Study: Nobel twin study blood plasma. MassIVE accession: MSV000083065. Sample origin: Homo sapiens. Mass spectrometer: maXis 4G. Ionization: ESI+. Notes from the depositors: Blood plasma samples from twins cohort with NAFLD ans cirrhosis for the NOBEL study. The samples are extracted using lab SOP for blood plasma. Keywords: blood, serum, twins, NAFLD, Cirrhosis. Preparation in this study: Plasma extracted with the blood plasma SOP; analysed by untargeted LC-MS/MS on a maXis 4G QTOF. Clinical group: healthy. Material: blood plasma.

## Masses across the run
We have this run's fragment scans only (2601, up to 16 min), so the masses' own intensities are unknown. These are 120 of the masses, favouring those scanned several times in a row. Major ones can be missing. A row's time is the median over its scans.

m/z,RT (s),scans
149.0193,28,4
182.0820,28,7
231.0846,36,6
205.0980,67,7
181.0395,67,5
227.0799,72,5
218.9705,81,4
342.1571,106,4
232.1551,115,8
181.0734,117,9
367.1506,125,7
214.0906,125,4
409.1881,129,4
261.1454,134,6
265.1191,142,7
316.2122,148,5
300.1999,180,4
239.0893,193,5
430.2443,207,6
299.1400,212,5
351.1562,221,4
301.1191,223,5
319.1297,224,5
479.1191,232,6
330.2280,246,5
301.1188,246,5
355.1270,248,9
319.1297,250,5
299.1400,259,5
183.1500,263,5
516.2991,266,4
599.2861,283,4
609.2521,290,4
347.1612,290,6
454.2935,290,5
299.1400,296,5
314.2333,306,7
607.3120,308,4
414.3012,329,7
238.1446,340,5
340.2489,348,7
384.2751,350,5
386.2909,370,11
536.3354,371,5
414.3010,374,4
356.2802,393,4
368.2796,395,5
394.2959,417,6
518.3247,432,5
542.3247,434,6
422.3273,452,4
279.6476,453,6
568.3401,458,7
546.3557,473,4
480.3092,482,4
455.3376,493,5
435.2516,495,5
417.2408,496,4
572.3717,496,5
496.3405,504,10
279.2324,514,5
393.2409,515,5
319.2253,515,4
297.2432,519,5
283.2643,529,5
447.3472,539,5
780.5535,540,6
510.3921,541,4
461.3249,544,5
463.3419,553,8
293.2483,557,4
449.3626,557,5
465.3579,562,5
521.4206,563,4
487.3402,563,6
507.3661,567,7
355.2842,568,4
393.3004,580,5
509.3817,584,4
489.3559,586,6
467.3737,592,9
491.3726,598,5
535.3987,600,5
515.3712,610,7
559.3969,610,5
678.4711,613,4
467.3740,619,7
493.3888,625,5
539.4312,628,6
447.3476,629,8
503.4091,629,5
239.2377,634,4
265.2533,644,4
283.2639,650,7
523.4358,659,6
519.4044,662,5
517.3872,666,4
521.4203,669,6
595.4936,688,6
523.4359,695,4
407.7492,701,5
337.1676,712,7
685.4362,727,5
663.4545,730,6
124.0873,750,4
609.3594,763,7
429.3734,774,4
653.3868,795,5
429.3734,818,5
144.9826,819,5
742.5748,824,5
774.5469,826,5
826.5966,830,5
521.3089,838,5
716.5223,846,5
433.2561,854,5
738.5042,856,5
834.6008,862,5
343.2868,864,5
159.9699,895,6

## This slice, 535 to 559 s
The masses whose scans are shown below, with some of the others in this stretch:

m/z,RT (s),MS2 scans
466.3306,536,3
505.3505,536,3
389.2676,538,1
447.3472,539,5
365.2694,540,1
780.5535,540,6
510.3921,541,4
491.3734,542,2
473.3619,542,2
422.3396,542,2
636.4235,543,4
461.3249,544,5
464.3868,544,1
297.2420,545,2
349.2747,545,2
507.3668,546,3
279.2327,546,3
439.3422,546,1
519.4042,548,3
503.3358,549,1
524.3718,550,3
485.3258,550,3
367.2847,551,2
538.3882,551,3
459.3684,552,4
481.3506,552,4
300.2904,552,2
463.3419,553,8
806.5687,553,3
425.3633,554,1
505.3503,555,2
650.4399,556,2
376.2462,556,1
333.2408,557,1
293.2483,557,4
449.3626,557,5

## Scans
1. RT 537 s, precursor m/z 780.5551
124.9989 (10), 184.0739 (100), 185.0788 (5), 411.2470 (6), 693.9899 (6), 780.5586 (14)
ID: Level 3: PC 36:5 | C44H78NO8P | [M+H]+. Sum composition; the individual chains are not resolved.
Peaks:
  184.0739 = C5H15NO4P+
  780.5586 = C44H79NO8P+ precursor

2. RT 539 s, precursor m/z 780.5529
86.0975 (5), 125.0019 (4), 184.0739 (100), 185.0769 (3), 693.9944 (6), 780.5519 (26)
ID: [M+H]+ of PC 36:5, C44H78NO8P (rule-based lipid annotation).
Peaks:
  86.0975 = C5H12N+
  184.0739 = C5H15NO4P+
  780.5519 = C44H79NO8P+ precursor

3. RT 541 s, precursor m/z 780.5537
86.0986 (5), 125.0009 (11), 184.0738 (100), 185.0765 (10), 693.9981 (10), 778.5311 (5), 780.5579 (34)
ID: Ion C44H79NO8P+, likely [M+H]+ of C44H78NO8P; structure open. (p = 0.94). Class: Glycerophospholipids.
Peaks:
  125.0009 = C2H6O4P+
  184.0738 = C5H15NO4P+
  780.5579 = C44H79NO8P+ precursor

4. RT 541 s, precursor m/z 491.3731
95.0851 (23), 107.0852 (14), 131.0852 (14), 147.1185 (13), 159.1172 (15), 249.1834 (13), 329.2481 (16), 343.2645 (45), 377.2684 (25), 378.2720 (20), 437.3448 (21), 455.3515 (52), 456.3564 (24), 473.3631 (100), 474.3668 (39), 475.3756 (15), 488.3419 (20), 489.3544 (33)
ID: Ion formula C30H51O5+; adduct and structure open. (p = 0.99).
Peaks:
  95.0851 = C7H11+
  107.0852 = C8H11+
  131.0852 = C10H11+
  147.1185 = C11H15+
  159.1172 = C12H15+
  329.2481 = C22H33O2+ (C8H18O3 lost)
  343.2645 = C23H35O2+ (C7H16O3 lost)
  377.2684 = C23H37O4+ (C7H14O lost)
  437.3448 = C30H45O2+ (3 H2O lost)
  455.3515 = C30H47O3+ (2 H2O lost)
  473.3631 = C30H49O4+ (H2O lost)

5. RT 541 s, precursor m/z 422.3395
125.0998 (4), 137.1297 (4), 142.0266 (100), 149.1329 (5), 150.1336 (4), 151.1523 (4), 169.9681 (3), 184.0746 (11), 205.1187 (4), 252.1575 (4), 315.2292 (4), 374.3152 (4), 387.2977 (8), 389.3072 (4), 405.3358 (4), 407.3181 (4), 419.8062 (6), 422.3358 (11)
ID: Tentative formulas, best first: C22H49NO4P+, score 0.13. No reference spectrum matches.

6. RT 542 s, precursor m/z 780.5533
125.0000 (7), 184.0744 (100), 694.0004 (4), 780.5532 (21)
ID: Fragments are those of a phosphatidylcholine. Mass fits PC 36:5, C44H78NO8P, as [M+H]+. Sum composition; the individual chains are not resolved.
Peaks:
  125.0000 = C2H6O4P+
  184.0744 = C5H15NO4P+
  780.5532 = C44H79NO8P+ precursor

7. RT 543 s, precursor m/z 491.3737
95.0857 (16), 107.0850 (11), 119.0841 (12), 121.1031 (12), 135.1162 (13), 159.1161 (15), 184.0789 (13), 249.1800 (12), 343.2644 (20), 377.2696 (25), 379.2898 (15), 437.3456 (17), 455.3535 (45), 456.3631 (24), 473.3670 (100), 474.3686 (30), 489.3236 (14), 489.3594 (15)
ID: Ion formula C30H51O5+; adduct and structure open. (p = 0.99).
Peaks:
  95.0857 = C7H11+
  107.0850 = C8H11+
  343.2644 = C23H35O2+ (C7H16O3 lost)
  377.2696 = C23H37O4+ (C7H14O lost)
  437.3456 = C30H45O2+ (3 H2O lost)
  455.3535 = C30H47O3+ (2 H2O lost)
  456.3631 = C30H48O3+•
  473.3670 = C30H49O4+ (H2O lost)

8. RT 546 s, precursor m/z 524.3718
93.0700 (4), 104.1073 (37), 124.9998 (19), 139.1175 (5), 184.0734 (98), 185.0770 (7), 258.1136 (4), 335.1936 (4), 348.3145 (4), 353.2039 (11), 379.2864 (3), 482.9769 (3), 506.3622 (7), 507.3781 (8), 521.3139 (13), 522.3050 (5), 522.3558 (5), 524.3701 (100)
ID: Lipid: LPC 18:0 (C26H54NO7P, [M+H]+). Branching and the place of the chain on the backbone are not determined.
Peaks:
  93.0700 = C7H9+
  104.1073 = C5H14NO+
  124.9998 = C2H6O4P+
  184.0734 = C5H15NO4P+
  506.3622 = C26H53NO6P+ (H2O lost)
  524.3701 = C26H55NO7P+ precursor

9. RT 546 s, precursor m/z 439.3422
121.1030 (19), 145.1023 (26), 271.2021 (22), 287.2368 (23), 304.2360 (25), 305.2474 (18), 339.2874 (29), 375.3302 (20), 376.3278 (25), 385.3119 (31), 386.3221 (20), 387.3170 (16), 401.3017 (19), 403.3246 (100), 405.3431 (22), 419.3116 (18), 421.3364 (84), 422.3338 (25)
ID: Ion formula probably C26H47O5+.

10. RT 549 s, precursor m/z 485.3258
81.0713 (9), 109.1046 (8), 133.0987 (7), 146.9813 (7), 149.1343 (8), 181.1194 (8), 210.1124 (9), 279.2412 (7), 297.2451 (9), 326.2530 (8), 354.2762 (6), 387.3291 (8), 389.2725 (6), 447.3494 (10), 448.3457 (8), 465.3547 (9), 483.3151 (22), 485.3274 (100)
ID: Ion formula probably C28H46NaO5+. Another ion of the same compound would help confirm this.

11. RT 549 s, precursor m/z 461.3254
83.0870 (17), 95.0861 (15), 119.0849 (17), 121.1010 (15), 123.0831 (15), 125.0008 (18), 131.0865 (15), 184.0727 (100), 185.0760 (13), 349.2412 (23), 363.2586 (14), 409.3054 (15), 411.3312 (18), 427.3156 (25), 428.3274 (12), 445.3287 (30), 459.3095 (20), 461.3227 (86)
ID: Low-mass fragments fit 131.0865 C10H11+, 121.1010 C9H13+, 95.0861 C7H11+. No confident formula. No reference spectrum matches.

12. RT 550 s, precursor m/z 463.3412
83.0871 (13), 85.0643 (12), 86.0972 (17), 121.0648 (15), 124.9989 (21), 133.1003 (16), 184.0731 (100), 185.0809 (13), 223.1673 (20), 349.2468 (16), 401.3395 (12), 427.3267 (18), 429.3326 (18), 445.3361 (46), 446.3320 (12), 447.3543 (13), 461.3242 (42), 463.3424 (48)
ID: Low-mass fragments fit 86.0972 C5H12N+. No confident formula. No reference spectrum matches.

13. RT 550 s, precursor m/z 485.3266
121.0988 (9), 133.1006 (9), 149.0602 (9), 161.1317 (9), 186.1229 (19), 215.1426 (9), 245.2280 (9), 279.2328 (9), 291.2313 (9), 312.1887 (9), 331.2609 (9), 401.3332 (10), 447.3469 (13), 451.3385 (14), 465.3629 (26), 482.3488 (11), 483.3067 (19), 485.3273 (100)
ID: Ion formula probably C30H45O5+.

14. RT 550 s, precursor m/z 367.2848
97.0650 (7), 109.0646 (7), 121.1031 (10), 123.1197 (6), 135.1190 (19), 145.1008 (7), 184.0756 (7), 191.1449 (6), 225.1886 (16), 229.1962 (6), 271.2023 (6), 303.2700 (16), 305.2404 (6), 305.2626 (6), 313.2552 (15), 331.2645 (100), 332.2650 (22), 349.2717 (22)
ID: Ion formula C22H39O4+; adduct and structure open. A better scan would help confirm this. (p = 0.97).
Peaks:
  97.0650 = C6H9O+
  109.0646 = C7H9O+
  145.1008 = C11H13+
  191.1449 = C13H19O+ (C9H20O3 lost)
  303.2700 = C21H35O+ (CH2O2 + H2O lost)
  313.2552 = C22H33O+ (3 H2O lost)
  331.2645 = C22H35O2+ (2 H2O lost)

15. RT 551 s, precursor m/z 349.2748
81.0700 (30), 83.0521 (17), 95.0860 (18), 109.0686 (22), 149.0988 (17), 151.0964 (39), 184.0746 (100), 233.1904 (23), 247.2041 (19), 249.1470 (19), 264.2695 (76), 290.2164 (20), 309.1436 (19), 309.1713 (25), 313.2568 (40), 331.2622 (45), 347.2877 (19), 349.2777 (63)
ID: Low-mass fragments fit 95.0860 C7H11+, 81.0700 C6H9+. No confident formula. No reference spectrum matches.

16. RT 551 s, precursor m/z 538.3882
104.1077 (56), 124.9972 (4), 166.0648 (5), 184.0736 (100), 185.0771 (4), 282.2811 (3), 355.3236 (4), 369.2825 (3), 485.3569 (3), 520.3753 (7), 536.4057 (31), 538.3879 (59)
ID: LPC 19:0, C27H56NO7P, [M+H]+; lysophosphatidylcholine by its class-specific fragments. Branching and the place of the chain on the backbone are not determined.
Peaks:
  104.1077 = C5H14NO+
  166.0648 = C12H8N+
  184.0736 = C5H15NO4P+
  520.3753 = C27H55NO6P+ (H2O lost)
  538.3879 = C27H57NO7P+ precursor

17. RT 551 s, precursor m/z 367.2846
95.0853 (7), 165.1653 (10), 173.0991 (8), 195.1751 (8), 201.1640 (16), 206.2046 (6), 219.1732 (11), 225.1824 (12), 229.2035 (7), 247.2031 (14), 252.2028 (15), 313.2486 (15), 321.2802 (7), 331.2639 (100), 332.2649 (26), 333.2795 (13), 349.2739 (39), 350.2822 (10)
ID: Ion formula C22H39O4+; adduct and structure open. (p = 0.99).
Peaks:
  95.0853 = C7H11+
  165.1653 = C12H21+
  195.1751 = C13H23O+ (C9H16O3 lost)
  201.1640 = C15H21+
  321.2802 = C21H37O2+ (CH2O2 lost)
  331.2639 = C22H35O2+ (2 H2O lost)
  349.2739 = C22H37O3+ (H2O lost)
  350.2822 = C22H38O3+•

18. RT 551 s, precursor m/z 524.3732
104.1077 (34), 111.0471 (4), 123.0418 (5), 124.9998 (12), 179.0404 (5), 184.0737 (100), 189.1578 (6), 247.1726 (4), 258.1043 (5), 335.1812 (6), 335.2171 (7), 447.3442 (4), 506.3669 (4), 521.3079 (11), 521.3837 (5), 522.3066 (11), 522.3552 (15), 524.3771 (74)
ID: Fragments are those of a lysophosphatidylcholine. Mass fits LPC 18:0, C26H54NO7P, as [M+H]+.
Peaks:
  104.1077 = C5H14NO+
  124.9998 = C2H6O4P+
  184.0737 = C5H15NO4P+
  524.3771 = C26H55NO7P+ precursor

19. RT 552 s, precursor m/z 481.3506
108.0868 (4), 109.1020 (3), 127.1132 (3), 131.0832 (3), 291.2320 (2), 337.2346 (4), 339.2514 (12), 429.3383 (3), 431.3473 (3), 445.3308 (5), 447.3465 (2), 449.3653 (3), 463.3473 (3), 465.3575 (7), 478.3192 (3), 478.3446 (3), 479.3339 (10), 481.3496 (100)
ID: Mass differences fit 2 H2O to 445.3308. Low-mass fragments fit 127.1132 C8H15O+, 109.1020 C8H13+. Tentative formulas, best first: C26H50NaO6+, score 0.12. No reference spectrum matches.

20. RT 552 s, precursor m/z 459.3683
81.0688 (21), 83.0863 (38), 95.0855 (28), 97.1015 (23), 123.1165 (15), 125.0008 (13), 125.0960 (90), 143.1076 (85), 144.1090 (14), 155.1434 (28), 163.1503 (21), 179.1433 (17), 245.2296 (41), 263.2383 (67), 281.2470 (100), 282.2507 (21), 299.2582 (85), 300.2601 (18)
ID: Ion formula probably C26H51O6+. (p = 0.59).
Peaks:
  83.0863 = C6H11+
  95.0855 = C7H11+
  97.1015 = C7H13+
  123.1165 = C9H15+
  125.0960 = C8H13O+
  143.1076 = C8H15O2+
  155.1434 = C10H19O+
  179.1433 = C12H19O+
  281.2470 = C18H33O2+ (C8H18O4 lost)
  299.2582 = C18H35O3+ (C8H16O3 lost)

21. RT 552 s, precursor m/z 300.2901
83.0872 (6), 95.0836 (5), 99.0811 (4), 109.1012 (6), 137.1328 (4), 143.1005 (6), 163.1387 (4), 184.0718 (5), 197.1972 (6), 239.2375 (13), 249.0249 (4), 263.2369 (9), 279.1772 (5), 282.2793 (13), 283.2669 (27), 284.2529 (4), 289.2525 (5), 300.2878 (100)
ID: Mass differences fit H2O to 282.2793. Low-mass fragments fit 99.0811 C6H11O+. No confident formula. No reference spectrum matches.

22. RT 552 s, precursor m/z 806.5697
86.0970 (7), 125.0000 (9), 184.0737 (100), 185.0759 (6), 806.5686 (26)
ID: [M+H]+ of PC 38:6, C46H80NO8P (rule-based lipid annotation). Sum composition; the individual chains are not resolved.
Peaks:
  86.0970 = C5H12N+
  125.0000 = C2H6O4P+
  184.0737 = C5H15NO4P+
  806.5686 = C46H81NO8P+ precursor

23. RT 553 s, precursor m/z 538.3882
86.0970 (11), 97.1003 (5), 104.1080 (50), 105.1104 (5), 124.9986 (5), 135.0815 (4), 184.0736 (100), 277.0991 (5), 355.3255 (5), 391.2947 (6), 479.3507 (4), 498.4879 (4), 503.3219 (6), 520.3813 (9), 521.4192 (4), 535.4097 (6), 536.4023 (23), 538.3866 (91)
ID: lysophosphatidylcholine; LPC 19:0; C27H56NO7P; [M+H]+.
Peaks:
  86.0970 = C5H12N+
  104.1080 = C5H14NO+
  135.0815 = C9H11O+
  184.0736 = C5H15NO4P+
  479.3507 = C25H52O6P+ (C2H5NO lost)
  520.3813 = C27H55NO6P+ (H2O lost)
  538.3866 = C27H57NO7P+ precursor

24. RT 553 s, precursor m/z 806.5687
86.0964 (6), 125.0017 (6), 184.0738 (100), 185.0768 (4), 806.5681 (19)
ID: [M+H]+ of PC 38:6, C46H80NO8P (rule-based lipid annotation).
Peaks:
  86.0964 = C5H12N+
  184.0738 = C5H15NO4P+
  806.5681 = C46H81NO8P+ precursor

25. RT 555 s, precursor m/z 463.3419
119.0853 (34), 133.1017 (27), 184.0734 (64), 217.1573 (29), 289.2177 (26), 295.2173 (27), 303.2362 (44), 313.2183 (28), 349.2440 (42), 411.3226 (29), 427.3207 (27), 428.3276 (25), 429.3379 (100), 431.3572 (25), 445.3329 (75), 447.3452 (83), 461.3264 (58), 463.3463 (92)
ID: Mass differences fit H2O to 445.3329, 2 H2O to 427.3207. Low-mass fragments fit 133.1017 C10H13+, 119.0853 C9H11+. No confident formula. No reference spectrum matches.

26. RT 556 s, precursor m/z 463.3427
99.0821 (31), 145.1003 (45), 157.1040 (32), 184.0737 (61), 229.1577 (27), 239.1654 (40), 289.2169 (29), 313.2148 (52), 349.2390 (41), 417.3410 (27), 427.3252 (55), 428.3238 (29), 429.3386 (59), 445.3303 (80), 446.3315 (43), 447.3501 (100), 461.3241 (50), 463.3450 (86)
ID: Tentative formulas, best first: C28H47O5+, score 0.94. Under C28H47O5+: assigned product ions: 445.3303 C28H45O4+, 427.3252 C28H43O3+, 349.2390 C21H33O4+, 289.2169 C19H29O2+, 239.1654 C14H23O3+. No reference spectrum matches.

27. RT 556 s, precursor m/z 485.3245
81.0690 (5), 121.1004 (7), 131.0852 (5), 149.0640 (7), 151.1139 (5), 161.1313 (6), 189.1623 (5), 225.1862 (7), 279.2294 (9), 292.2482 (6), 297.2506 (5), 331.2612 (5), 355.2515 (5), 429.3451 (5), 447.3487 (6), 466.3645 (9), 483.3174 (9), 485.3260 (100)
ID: Ion formula C28H46NaO5+; adduct and structure open. Another ion of the same compound would help confirm this.

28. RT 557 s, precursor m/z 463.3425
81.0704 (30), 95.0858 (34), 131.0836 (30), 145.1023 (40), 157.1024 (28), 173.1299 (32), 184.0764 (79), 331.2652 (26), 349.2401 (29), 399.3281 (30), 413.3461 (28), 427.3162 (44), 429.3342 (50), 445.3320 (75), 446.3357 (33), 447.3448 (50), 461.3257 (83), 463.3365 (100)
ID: Mass differences fit H2O to 445.3320, CH2O2 + H2O to 399.3281. Low-mass fragments fit 157.1024 C12H13+, 145.1023 C11H13+, 95.0858 C7H11+, 81.0704 C6H9+. No confident formula. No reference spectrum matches.

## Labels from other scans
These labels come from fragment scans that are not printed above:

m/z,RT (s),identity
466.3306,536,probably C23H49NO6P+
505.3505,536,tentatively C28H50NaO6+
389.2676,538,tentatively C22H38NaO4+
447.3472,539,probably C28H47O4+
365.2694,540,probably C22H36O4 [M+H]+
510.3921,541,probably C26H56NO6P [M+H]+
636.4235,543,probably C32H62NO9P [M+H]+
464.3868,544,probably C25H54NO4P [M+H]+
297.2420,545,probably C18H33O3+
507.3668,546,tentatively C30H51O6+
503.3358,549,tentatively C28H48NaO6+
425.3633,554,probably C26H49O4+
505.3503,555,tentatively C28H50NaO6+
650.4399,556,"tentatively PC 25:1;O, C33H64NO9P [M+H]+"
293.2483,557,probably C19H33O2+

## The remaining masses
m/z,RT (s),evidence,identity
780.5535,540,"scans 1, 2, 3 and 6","PC 36:5, C44H78NO8P [M+H]+"
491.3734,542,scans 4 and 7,C30H51O5+
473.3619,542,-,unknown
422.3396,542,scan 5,unknown
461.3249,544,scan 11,unknown
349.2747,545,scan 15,unknown
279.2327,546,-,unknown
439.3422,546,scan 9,tentatively C26H47O5+
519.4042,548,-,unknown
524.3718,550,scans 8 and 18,"LPC 18:0, C26H54NO7P [M+H]+"
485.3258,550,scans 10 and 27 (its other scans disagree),tentatively C28H46NaO5+
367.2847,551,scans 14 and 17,probably C22H39O4+
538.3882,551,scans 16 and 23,"LPC 19:0, C27H56NO7P [M+H]+"
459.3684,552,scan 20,tentatively C26H51O6+
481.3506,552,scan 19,unknown
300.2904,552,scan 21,unknown
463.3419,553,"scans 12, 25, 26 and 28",unknown
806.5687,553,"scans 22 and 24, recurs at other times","PC 38:6, C46H80NO8P [M+H]+ (perhaps background, or a peak's tail)"
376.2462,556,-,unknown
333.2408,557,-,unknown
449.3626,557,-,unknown